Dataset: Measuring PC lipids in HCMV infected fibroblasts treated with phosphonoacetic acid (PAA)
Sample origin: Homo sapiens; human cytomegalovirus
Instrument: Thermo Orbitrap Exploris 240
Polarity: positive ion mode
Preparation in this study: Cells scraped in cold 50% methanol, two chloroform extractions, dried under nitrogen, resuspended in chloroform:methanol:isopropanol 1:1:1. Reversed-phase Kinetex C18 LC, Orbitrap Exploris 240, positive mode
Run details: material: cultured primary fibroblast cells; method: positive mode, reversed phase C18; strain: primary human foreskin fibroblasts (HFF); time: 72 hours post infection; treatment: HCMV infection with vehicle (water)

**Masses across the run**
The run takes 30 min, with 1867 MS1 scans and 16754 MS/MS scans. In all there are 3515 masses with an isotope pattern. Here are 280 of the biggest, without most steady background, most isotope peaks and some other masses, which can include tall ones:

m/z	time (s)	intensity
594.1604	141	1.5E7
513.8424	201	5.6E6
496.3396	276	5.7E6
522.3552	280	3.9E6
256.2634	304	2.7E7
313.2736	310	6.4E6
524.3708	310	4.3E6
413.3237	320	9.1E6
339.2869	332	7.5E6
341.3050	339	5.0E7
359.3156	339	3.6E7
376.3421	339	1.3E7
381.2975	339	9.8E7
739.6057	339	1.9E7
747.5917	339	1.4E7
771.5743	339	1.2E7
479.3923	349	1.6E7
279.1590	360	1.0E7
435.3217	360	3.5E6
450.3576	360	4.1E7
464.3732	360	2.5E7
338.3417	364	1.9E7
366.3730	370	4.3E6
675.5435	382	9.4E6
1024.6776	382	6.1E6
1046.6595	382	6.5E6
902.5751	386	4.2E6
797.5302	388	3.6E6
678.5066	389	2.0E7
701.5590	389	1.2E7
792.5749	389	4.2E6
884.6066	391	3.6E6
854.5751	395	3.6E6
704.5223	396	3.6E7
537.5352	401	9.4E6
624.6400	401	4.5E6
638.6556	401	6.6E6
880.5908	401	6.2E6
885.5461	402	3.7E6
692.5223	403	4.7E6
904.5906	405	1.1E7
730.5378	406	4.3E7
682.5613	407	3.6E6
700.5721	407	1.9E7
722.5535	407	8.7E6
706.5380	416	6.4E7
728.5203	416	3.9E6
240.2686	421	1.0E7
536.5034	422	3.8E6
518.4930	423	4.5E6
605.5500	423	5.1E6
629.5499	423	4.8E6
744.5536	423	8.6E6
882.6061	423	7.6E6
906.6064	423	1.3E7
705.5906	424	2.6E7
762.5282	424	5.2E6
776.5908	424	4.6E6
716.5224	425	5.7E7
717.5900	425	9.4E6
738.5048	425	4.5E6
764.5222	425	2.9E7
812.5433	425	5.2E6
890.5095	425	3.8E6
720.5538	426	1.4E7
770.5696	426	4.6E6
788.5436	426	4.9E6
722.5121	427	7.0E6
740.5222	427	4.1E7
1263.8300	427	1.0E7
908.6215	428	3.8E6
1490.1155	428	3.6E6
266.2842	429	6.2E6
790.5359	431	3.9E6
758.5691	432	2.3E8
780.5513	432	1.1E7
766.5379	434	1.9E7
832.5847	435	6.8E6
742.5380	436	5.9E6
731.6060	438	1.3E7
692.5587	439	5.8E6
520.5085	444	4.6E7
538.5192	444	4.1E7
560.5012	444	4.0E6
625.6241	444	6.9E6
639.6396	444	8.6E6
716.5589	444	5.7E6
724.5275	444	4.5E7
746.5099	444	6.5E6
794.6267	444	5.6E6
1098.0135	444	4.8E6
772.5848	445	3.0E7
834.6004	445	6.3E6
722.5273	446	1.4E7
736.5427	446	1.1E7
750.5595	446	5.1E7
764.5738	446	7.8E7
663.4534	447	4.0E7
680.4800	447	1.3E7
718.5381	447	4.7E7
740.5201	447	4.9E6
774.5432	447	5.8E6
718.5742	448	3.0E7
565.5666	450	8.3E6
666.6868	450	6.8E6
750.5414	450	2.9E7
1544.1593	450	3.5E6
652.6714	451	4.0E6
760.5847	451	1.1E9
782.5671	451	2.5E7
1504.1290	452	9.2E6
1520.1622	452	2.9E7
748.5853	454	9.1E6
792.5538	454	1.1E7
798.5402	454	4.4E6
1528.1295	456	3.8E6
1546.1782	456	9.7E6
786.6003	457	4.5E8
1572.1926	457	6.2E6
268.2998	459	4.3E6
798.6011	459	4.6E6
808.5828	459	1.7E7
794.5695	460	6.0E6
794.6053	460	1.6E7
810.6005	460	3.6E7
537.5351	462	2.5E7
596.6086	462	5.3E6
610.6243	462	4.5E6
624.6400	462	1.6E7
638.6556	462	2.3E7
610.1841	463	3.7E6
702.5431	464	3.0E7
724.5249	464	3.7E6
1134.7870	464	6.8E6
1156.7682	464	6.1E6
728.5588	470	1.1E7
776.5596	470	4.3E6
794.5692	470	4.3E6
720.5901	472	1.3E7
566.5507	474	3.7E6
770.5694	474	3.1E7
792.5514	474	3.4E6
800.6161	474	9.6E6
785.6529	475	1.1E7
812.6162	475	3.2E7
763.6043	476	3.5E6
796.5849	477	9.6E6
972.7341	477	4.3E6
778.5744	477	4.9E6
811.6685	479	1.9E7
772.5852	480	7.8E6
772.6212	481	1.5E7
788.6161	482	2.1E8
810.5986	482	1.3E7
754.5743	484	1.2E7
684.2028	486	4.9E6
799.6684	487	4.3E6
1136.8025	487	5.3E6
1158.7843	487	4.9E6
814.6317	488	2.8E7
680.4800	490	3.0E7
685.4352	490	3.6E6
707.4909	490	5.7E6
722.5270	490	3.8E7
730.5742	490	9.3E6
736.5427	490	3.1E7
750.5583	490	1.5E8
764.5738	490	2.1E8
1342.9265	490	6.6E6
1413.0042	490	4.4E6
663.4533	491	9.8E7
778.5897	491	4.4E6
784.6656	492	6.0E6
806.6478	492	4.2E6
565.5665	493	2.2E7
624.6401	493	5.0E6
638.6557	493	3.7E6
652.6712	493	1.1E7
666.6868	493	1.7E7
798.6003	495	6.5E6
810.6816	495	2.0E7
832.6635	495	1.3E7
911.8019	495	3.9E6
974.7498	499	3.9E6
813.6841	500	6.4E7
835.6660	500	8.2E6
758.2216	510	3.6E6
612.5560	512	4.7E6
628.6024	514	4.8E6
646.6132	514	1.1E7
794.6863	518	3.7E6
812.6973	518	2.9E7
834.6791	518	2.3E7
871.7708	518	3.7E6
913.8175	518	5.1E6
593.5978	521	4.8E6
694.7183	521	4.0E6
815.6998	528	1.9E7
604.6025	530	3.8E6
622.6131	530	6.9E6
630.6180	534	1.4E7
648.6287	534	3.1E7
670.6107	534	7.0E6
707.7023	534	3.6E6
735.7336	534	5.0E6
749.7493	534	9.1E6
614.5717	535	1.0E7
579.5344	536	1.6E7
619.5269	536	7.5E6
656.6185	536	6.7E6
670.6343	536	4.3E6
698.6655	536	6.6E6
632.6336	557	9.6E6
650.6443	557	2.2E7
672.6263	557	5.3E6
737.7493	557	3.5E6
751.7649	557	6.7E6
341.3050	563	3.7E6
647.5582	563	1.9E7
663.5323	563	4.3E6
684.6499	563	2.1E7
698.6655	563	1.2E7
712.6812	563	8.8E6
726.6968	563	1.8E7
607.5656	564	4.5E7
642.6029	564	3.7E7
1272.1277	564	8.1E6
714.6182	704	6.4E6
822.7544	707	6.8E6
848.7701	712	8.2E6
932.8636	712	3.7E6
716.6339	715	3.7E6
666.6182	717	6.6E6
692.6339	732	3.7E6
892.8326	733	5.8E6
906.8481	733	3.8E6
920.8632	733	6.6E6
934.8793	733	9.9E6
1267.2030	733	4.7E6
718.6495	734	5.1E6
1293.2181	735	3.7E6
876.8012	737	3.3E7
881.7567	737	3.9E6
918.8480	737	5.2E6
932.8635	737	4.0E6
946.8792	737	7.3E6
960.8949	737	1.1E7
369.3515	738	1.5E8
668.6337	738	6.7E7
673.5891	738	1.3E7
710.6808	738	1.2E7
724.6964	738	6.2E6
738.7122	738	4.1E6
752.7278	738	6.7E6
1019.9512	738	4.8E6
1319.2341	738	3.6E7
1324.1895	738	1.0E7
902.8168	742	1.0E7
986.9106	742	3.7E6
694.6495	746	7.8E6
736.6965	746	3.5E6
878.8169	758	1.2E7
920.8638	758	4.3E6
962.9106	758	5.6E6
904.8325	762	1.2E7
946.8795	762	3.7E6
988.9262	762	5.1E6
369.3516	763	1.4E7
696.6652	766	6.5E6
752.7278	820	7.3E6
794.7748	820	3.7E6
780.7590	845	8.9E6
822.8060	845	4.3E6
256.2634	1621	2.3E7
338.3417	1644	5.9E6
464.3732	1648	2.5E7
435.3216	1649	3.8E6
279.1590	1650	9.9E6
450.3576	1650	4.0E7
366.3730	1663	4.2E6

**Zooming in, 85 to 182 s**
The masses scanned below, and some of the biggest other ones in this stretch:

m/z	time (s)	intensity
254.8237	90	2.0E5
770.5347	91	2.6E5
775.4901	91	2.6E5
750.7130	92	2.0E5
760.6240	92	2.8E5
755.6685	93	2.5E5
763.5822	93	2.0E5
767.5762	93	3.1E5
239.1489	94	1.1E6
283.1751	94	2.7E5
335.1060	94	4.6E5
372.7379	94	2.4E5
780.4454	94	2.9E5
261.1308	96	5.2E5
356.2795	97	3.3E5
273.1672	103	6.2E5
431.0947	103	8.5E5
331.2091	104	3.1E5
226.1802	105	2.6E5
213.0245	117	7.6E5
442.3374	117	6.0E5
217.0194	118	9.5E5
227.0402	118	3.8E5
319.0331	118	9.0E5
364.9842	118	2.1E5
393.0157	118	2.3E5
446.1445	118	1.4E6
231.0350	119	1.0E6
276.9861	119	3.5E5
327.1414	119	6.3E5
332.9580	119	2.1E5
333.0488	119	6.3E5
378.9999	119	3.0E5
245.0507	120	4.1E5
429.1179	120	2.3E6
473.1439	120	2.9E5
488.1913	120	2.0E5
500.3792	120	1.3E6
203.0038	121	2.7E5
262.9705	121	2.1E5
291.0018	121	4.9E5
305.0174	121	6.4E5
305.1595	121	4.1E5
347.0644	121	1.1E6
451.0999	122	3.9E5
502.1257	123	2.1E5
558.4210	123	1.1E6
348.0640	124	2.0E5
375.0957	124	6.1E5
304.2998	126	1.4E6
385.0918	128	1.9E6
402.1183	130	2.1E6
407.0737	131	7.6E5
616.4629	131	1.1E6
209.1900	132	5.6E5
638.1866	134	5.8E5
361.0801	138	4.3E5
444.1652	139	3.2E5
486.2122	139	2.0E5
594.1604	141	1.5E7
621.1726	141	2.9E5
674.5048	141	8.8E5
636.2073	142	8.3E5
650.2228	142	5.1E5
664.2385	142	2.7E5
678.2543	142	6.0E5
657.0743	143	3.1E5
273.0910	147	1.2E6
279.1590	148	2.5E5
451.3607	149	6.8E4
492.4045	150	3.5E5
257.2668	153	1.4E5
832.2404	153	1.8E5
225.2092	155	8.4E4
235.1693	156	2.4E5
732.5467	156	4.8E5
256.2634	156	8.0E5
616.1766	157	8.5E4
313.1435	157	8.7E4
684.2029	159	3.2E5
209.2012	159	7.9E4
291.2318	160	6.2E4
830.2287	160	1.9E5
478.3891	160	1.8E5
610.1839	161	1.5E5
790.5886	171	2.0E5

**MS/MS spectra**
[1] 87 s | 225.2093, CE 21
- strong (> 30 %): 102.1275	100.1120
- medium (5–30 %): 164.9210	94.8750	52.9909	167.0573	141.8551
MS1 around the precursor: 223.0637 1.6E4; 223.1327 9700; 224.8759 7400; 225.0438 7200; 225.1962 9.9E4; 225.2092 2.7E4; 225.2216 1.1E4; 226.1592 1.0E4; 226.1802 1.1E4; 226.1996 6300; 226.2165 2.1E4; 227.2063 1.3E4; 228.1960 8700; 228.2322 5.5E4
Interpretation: Formula: undetermined. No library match. The spectrum may be mixed.

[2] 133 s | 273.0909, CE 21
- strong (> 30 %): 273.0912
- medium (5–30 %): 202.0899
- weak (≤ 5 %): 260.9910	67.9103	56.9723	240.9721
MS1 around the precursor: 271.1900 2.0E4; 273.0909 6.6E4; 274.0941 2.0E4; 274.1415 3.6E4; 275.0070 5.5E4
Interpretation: Tentative composition C19H13O2+. This scan alone may not settle the call.

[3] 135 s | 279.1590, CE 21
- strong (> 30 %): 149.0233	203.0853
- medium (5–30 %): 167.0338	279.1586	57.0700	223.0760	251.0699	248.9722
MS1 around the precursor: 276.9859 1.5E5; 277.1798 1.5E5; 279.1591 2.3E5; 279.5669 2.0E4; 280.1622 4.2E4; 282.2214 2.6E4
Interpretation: [M+H]+ of C16H22O4; best candidate, uncertain: MEHP, CCCCC(CC)COC(=O)c1ccccc1C(=O)O. (p = 0.64). Class: Benzene and substituted derivatives.
Ranked candidates for C16H22O4 [M+H]+: MEHP, CCCCC(CC)COC(=O)c1ccccc1C(=O)O, p=0.64 | Octyl hydrogen phthalate, CCCCCCCCOC(=O)c1ccccc1C(=O)O, p=0.04 | not listed, p=0.32
Peak formulas, by exact mass: m/z 279.1586 C16H23O4+ precursor | m/z 167.0338 C8H7O4+ | m/z 149.0233 C8H5O3+ | m/z 57.0700 C4H9+

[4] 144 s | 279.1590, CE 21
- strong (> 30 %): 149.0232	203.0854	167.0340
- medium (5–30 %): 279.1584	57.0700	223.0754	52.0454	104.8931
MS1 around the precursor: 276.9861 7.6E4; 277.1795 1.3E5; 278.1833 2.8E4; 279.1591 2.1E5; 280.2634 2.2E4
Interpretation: [M+H]+ of C16H22O4; best candidate, uncertain: MEHP, CCCCC(CC)COC(=O)c1ccccc1C(=O)O. (p = 0.63). Class: Benzene and substituted derivatives.
Ranked candidates for C16H22O4 [M+H]+: MEHP, CCCCC(CC)COC(=O)c1ccccc1C(=O)O, p=0.63 | Octyl hydrogen phthalate, CCCCCCCCOC(=O)c1ccccc1C(=O)O, p=0.04 | not listed, p=0.33
Peak formulas, by exact mass: m/z 279.1584 C16H23O4+ precursor | m/z 167.0340 C8H7O4+ | m/z 149.0232 C8H5O3+ | m/z 57.0700 C4H9+

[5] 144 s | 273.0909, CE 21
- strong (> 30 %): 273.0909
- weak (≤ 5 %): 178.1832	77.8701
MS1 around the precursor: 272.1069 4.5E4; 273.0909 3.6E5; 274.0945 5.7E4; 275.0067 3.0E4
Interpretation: Tentative composition C19H13O2+. This scan alone may not settle the call.

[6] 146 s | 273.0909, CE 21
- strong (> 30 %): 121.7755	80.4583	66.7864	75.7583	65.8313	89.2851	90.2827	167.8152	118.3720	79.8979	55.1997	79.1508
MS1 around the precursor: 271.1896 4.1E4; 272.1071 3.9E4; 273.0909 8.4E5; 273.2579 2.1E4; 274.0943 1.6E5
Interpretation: Tentative composition C19H13O2+. This scan alone may not settle the call. Much of the strong signal is not assigned to this ion.

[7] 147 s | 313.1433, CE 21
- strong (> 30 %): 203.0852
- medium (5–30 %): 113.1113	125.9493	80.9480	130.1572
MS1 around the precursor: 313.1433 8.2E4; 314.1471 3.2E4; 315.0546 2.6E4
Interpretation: Tentative composition C19H21O4+. (p = 0.71).
Peak formulas, by exact mass: m/z 203.0852 C16H11+

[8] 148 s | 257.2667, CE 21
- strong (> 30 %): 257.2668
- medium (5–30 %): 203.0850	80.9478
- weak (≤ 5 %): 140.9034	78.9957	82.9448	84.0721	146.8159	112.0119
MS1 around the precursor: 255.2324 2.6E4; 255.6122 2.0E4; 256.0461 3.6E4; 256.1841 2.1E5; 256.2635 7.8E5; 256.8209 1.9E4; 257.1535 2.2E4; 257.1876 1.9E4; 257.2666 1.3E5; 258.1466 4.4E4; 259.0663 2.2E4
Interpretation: Likely inorganic or metal-containing ion. This scan alone may not settle the call. (p = 0.78)

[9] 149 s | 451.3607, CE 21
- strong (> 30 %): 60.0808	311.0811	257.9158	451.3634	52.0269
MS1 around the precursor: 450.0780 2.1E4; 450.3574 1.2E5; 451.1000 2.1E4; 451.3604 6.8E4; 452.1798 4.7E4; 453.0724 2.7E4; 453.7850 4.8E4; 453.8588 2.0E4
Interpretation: Tentative composition C27H48NO4+. What was isolated is the M+1 isotope of that ion.

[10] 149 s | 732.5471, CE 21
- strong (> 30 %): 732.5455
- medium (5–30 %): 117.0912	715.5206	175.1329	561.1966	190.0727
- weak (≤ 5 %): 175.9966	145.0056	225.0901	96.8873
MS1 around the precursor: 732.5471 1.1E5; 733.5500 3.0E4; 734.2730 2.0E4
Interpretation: [M+NH4]+ of C36H74O13, probably PPG (12), CC(O)COC(C)COC(C)COC(C)COC(C)COC(C)COC(C)COC(C)COC(C)COC(C)COC(C)COC(C)CO. (p = 0.83). Class: Organooxygen compounds. This scan alone may not settle the call.
Ranked candidates for C36H74O13 [M+NH4]+: PPG (12), CC(O)COC(C)COC(C)COC(C)COC(C)COC(C)COC(C)COC(C)COC(C)COC(C)COC(C)COC(C)CO, p=0.83 | not listed, p=0.17
Peak formulas, by exact mass: m/z 732.5455 C36H78NO13+ precursor | m/z 715.5206 C36H75O13+ | m/z 225.0901 C15H13O2+ | m/z 175.1329 C9H19O3+ | m/z 117.0912 C6H13O2+

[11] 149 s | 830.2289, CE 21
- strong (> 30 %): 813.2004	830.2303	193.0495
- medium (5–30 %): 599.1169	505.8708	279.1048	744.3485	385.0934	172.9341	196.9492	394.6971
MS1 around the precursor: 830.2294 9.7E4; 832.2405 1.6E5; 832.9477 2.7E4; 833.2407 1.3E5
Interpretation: [M+NH4]+ of C42H36O17; best candidate, uncertain: O=C1OCCOCCOC(=O)c2ccc(cc2)C(=O)OCCOC(=O)c2ccc(cc2)C(=O)OCCOC(=O)c2ccc(cc2)C(=O)OCCOC(=O)c2ccc1cc2. (p = 0.50).
Ranked candidates for C42H36O17 [M+NH4]+: O=C1OCCOCCOC(=O)c2ccc(cc2)C(=O)OCCOC(=O)c2ccc(cc2)C(=O)OCCOC(=O)c2ccc(cc2)C(=O)OCCOC(=O)c2ccc1cc2, p=0.50 | not listed, p=0.50
Peak formulas, by exact mass: m/z 830.2303 C42H40NO17+ precursor | m/z 813.2004 C42H37O17+ | m/z 599.1169 C32H23O12+ | m/z 193.0495 C10H9O4+

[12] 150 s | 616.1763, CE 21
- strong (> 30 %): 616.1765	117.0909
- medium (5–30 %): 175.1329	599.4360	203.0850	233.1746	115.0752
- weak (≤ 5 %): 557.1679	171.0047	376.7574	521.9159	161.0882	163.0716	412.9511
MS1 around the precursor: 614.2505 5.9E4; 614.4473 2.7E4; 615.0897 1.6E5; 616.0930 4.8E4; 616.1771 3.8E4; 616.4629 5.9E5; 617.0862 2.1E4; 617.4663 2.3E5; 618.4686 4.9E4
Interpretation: Formula: undetermined. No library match. The spectrum may be mixed.

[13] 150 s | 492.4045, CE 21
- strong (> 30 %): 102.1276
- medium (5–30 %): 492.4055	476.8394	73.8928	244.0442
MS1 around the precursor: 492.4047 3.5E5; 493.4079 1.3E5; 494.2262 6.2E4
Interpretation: Tentative composition C30H54NO4+. This scan alone may not settle the call. (p = 0.83).
Peak formulas, by exact mass: m/z 492.4055 C30H54NO4+ precursor | m/z 102.1276 C6H16N+

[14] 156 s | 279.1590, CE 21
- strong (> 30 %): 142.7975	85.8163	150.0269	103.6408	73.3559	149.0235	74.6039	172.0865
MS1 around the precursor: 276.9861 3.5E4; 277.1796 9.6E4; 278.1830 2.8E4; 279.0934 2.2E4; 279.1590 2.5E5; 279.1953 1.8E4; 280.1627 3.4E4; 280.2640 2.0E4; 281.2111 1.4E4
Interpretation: Tentative composition C16H23O4+. Much of the strong signal is not assigned to this ion.

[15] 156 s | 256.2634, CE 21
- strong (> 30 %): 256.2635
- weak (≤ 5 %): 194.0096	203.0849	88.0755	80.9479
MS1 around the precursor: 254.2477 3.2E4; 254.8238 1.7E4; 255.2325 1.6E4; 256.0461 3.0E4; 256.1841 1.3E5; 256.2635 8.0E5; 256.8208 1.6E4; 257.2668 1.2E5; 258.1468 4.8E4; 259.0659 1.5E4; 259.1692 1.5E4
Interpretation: Composition C16H34NO+; not identified further. This scan alone may not settle the call.

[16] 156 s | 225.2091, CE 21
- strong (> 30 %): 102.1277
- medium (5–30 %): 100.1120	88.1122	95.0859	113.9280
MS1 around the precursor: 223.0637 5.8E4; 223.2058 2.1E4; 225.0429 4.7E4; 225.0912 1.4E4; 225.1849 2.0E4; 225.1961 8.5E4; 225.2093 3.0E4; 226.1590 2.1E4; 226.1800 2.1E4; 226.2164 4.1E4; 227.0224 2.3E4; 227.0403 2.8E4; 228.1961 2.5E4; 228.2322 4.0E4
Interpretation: Formula: undetermined. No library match. The spectrum may be mixed.

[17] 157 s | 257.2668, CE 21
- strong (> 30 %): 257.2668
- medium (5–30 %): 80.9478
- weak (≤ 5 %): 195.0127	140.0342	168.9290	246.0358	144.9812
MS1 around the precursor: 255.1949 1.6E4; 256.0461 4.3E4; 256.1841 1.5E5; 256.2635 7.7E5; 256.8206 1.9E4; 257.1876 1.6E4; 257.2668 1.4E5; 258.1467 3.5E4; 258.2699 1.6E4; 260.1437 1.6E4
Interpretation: Tentative composition C16H34NO+. What was isolated is the M+1 isotope of that ion.

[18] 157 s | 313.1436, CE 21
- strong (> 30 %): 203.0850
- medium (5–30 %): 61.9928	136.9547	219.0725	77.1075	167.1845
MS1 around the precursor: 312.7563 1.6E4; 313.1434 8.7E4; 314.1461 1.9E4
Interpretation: Tentative composition C19H21O4+. This scan alone may not settle the call.

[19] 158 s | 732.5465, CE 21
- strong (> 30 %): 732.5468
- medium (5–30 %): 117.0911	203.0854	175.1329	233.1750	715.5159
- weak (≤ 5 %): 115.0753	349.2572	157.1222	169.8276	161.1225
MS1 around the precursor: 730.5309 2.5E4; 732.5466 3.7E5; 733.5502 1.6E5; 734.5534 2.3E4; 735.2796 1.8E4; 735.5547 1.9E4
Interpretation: [M+NH4]+ of C36H74O13; best candidate, uncertain: PPG (12), CC(O)COC(C)COC(C)COC(C)COC(C)COC(C)COC(C)COC(C)COC(C)COC(C)COC(C)COC(C)CO. (p = 0.60).
Ranked candidates for C36H74O13 [M+NH4]+: PPG (12), CC(O)COC(C)COC(C)COC(C)COC(C)COC(C)COC(C)COC(C)COC(C)COC(C)COC(C)COC(C)CO, p=0.60 | not listed, p=0.40
Peak formulas, by exact mass: m/z 732.5468 C36H78NO13+ precursor | m/z 233.1750 C12H25O4+ | m/z 203.0854 C16H11+ | m/z 175.1329 C9H19O3+ | m/z 157.1222 C9H17O2+ | m/z 117.0911 C6H13O2+ | m/z 115.0753 C6H11O2+

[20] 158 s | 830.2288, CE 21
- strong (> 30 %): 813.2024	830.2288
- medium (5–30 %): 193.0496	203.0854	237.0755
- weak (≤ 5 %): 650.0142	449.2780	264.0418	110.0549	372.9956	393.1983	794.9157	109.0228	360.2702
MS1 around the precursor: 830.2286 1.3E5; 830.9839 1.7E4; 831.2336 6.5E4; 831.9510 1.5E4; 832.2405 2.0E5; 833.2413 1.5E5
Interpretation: [M+NH4]+ of C42H36O17; best candidate, uncertain: O=C1OCCOCCOC(=O)c2ccc(cc2)C(=O)OCCOC(=O)c2ccc(cc2)C(=O)OCCOC(=O)c2ccc(cc2)C(=O)OCCOC(=O)c2ccc1cc2. (p = 0.51).
Ranked candidates for C42H36O17 [M+NH4]+: O=C1OCCOCCOC(=O)c2ccc(cc2)C(=O)OCCOC(=O)c2ccc(cc2)C(=O)OCCOC(=O)c2ccc(cc2)C(=O)OCCOC(=O)c2ccc1cc2, p=0.51 | not listed, p=0.49
Peak formulas, by exact mass: m/z 830.2288 C42H40NO17+ precursor | m/z 813.2024 C42H37O17+ | m/z 237.0755 C12H13O5+ | m/z 203.0854 C16H11+ | m/z 193.0496 C10H9O4+

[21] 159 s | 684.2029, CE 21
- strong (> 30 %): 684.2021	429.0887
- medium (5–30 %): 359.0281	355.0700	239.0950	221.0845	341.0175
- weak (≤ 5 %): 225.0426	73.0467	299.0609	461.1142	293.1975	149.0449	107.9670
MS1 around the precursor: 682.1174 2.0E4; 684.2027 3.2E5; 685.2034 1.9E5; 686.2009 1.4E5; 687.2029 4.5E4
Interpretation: Likely siloxane background ion. (p = 0.95)

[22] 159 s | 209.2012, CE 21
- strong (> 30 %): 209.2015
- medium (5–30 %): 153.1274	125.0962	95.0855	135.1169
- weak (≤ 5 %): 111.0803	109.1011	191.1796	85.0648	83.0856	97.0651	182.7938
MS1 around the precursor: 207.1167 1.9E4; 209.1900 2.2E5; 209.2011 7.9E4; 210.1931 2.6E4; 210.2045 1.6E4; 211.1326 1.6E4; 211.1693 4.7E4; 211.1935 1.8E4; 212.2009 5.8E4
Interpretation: Formula: undetermined. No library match. The spectrum may be mixed.

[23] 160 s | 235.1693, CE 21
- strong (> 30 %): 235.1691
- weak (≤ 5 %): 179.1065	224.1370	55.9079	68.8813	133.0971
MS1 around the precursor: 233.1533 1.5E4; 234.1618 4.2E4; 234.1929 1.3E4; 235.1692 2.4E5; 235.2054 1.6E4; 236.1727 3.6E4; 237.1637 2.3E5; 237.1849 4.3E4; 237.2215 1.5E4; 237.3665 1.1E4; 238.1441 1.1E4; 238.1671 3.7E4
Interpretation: Tentative composition C15H23O2+.

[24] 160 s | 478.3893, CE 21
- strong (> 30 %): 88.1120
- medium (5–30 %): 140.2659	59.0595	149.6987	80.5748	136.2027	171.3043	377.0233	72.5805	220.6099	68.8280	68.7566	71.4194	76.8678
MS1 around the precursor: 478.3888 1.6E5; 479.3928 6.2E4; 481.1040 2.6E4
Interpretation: Tentative composition C29H52NO4+. Much of the strong signal is not assigned to this ion.

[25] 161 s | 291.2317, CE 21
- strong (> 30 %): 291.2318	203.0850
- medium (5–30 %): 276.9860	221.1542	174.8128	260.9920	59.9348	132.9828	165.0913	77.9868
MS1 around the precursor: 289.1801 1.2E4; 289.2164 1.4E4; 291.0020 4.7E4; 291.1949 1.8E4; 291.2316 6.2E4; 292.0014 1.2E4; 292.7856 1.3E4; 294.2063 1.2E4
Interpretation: Tentative composition C19H31O2+. This scan alone may not settle the call. The spectrum may be mixed.

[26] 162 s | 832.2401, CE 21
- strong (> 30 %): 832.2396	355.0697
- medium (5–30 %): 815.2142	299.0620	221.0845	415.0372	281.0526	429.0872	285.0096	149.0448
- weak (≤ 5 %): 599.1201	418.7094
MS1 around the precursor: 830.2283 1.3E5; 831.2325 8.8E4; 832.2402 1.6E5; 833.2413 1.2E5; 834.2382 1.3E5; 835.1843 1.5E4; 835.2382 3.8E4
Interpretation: Losses from the precursor: NH3 to 815.2142. Formula: undetermined. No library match.

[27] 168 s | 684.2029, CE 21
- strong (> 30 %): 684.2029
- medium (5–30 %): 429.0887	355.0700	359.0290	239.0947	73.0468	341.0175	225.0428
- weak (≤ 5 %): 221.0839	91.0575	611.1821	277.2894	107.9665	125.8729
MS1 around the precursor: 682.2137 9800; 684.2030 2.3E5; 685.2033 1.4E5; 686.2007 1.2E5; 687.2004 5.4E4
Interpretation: Likely siloxane background ion. (p = 0.95)

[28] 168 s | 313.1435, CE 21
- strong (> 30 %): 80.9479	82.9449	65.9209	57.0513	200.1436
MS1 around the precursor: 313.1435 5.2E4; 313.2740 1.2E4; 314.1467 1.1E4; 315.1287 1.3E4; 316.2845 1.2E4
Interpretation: Tentative composition C19H21O4+. This scan alone may not settle the call. Much of the strong signal is not assigned to this ion.

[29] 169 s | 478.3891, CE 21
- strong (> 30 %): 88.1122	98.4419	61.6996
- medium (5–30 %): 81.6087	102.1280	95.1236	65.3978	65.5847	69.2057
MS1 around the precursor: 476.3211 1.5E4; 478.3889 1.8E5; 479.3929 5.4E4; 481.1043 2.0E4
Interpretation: Tentative composition C29H52NO4+. Much of the strong signal is not assigned to this ion.

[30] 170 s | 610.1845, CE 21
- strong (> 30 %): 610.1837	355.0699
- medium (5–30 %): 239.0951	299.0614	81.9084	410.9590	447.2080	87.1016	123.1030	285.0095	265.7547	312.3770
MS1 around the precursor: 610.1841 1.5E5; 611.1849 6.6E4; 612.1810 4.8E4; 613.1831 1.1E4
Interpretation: Likely siloxane background ion. This scan alone may not settle the call. (p = 0.93)

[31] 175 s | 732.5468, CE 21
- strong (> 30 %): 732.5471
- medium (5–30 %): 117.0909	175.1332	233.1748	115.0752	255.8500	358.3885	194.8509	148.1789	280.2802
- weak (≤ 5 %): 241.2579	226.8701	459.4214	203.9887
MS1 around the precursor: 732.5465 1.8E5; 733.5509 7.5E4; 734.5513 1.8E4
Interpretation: Composition C36H78NO13+; not identified further. This scan alone may not settle the call.

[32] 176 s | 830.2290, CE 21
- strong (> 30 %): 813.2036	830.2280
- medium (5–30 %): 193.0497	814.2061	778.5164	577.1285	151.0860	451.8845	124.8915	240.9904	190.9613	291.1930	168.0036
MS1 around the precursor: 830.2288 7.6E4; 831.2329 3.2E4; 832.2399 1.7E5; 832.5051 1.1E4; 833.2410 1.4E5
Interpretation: [M+NH4]+ of C42H36O17; best candidate, uncertain: O=C1OCCOCCOC(=O)c2ccc(cc2)C(=O)OCCOC(=O)c2ccc(cc2)C(=O)OCCOC(=O)c2ccc(cc2)C(=O)OCCOC(=O)c2ccc1cc2. (p = 0.51).
Ranked candidates for C42H36O17 [M+NH4]+: O=C1OCCOCCOC(=O)c2ccc(cc2)C(=O)OCCOC(=O)c2ccc(cc2)C(=O)OCCOC(=O)c2ccc(cc2)C(=O)OCCOC(=O)c2ccc1cc2, p=0.51 | not listed, p=0.49
Peak formulas, by exact mass: m/z 830.2280 C42H40NO17+ precursor | m/z 813.2036 C42H37O17+ | m/z 193.0497 C10H9O4+

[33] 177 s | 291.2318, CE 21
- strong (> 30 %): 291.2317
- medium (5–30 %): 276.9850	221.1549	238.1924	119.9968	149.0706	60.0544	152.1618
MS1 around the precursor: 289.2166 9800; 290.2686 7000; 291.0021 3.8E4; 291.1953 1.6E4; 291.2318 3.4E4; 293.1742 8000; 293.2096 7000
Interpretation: Tentative composition C19H31O2+. This scan alone may not settle the call. The spectrum may be mixed.

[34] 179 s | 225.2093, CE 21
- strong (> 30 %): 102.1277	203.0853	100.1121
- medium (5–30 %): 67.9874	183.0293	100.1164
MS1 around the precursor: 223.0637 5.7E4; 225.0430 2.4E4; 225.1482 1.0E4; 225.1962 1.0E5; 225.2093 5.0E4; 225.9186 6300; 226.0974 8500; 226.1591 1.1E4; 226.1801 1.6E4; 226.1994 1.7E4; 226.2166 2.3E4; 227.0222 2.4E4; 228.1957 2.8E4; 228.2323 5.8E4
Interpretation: Formula: undetermined. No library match. The spectrum may be mixed.

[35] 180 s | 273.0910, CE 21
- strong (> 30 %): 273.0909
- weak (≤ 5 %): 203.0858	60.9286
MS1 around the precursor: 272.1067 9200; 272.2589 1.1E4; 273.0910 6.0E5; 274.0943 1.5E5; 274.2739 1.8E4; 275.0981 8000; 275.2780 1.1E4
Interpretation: Tentative composition C19H13O2+. This scan alone may not settle the call. (p = 0.82).
Peak formulas, by exact mass: m/z 273.0909 C19H13O2+ precursor | m/z 203.0858 C16H11+

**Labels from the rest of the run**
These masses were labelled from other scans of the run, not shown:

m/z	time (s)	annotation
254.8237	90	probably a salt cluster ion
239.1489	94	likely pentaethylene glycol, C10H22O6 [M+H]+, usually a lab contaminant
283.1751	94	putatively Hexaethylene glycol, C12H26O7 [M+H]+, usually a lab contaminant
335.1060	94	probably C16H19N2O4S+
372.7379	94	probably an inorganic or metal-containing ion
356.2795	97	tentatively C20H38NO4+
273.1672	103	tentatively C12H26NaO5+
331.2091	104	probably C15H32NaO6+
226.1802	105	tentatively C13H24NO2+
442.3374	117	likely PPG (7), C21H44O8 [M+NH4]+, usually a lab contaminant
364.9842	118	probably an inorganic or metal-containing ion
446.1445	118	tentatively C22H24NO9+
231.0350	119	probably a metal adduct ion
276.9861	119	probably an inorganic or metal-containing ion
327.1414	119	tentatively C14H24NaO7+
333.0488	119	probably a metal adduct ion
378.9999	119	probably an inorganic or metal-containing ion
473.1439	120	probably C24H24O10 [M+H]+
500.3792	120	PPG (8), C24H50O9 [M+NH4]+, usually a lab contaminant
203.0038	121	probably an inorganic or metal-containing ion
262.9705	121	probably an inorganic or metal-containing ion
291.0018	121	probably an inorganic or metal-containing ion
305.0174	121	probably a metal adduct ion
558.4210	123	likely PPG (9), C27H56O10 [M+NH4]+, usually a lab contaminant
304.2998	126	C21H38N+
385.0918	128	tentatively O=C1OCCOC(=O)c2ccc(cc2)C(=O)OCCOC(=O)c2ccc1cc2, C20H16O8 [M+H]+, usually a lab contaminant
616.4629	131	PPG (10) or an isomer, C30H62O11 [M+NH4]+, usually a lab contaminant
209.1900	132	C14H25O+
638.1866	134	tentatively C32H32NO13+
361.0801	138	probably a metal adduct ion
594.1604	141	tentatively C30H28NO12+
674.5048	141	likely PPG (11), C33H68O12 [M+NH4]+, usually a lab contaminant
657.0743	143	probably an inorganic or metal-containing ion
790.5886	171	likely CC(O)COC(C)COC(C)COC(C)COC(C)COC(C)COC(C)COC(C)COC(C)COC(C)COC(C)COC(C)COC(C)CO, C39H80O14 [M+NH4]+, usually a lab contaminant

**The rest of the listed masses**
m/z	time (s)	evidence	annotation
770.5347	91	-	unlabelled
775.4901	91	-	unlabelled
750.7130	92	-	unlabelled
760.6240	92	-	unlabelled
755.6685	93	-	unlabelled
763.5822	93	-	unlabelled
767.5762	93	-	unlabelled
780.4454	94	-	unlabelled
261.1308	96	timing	probably [M+Na]+ of the molecule that gives 239.1489 (likely pentaethylene glycol), usually a lab contaminant
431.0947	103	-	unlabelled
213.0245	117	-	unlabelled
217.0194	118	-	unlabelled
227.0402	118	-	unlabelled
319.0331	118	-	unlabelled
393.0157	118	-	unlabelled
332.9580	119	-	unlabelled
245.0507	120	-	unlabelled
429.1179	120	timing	probably [M+H]+ of the molecule that gives 446.1445 (tentatively C22H20O9)
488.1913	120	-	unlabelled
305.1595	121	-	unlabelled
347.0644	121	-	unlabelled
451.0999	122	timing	probably [M+Na]+ of the molecule that gives 446.1445 (tentatively C22H20O9)
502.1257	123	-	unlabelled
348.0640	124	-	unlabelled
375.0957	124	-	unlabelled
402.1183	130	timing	probably [M+NH4]+ of the molecule that gives 385.0918 (C20H16O8), usually a lab contaminant
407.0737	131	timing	probably [M+Na]+ of the molecule that gives 385.0918 (C20H16O8), usually a lab contaminant
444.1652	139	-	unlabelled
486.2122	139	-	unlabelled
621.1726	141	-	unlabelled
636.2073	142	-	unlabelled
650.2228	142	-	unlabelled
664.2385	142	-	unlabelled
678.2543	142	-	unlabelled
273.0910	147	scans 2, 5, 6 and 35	tentatively C19H13O2+
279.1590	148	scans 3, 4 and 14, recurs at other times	tentatively MEHP, C16H22O4 [M+H]+, usually a lab contaminant (perhaps background, or a peak's tail)
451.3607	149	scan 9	perhaps an isotope peak of C27H48NO4+
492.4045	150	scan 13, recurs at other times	tentatively C30H54NO4+ (perhaps background, or a peak's tail)
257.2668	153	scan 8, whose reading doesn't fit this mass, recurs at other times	unlabelled (perhaps background, or a peak's tail)
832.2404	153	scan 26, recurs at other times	unlabelled (perhaps background, or a peak's tail)
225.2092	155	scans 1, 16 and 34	unlabelled
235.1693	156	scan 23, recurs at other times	tentatively C15H23O2+ (perhaps background, or a peak's tail)
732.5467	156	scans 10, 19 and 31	likely PPG (12), C36H74O13 [M+NH4]+, usually a lab contaminant
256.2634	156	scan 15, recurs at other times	probably C16H34NO+ (perhaps background, or a peak's tail)
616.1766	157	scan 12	unlabelled
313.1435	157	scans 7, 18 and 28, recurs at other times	tentatively C19H21O4+ (perhaps background, or a peak's tail)
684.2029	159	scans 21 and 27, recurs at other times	probably a siloxane background ion (perhaps background, or a peak's tail)
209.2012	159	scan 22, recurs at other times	unlabelled (perhaps background, or a peak's tail)
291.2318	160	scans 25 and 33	tentatively C19H31O2+ (the spectrum may be mixed)
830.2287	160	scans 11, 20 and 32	tentatively O=C1OCCOCCOC(=O)c2ccc(cc2)C(=O)OCCOC(=O)c2ccc(cc2)C(=O)OCCOC(=O)c2ccc(cc2)C(=O)OCCOC(=O)c2ccc1cc2, C42H36O17 [M+NH4]+, usually a lab contaminant
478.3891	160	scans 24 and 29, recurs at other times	tentatively C29H52NO4+ (the spectrum may be mixed) (perhaps background, or a peak's tail)
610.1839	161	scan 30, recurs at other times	probably a siloxane background ion (perhaps background, or a peak's tail)

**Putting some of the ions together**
- At 94 s, 2 masses probably come from one molecule, likely pentaethylene glycol (C10H22O6), usually a lab contaminant: 239.1489 [M+H]+ and 261.1308 [M+Na]+.
- At 118 s, 3 masses probably come from one molecule, C22H20O9: 446.1445 [M+NH4]+, 429.1179 [M+H]+ and 451.0999 [M+Na]+.
- At 128 s, 3 masses probably come from one molecule, tentatively O=C1OCCOC(=O)c2ccc(cc2)C(=O)OCCOC(=O)c2ccc1cc2 (C20H16O8), usually a lab contaminant: 385.0918 [M+H]+, 407.0737 [M+Na]+ and 402.1183 [M+NH4]+.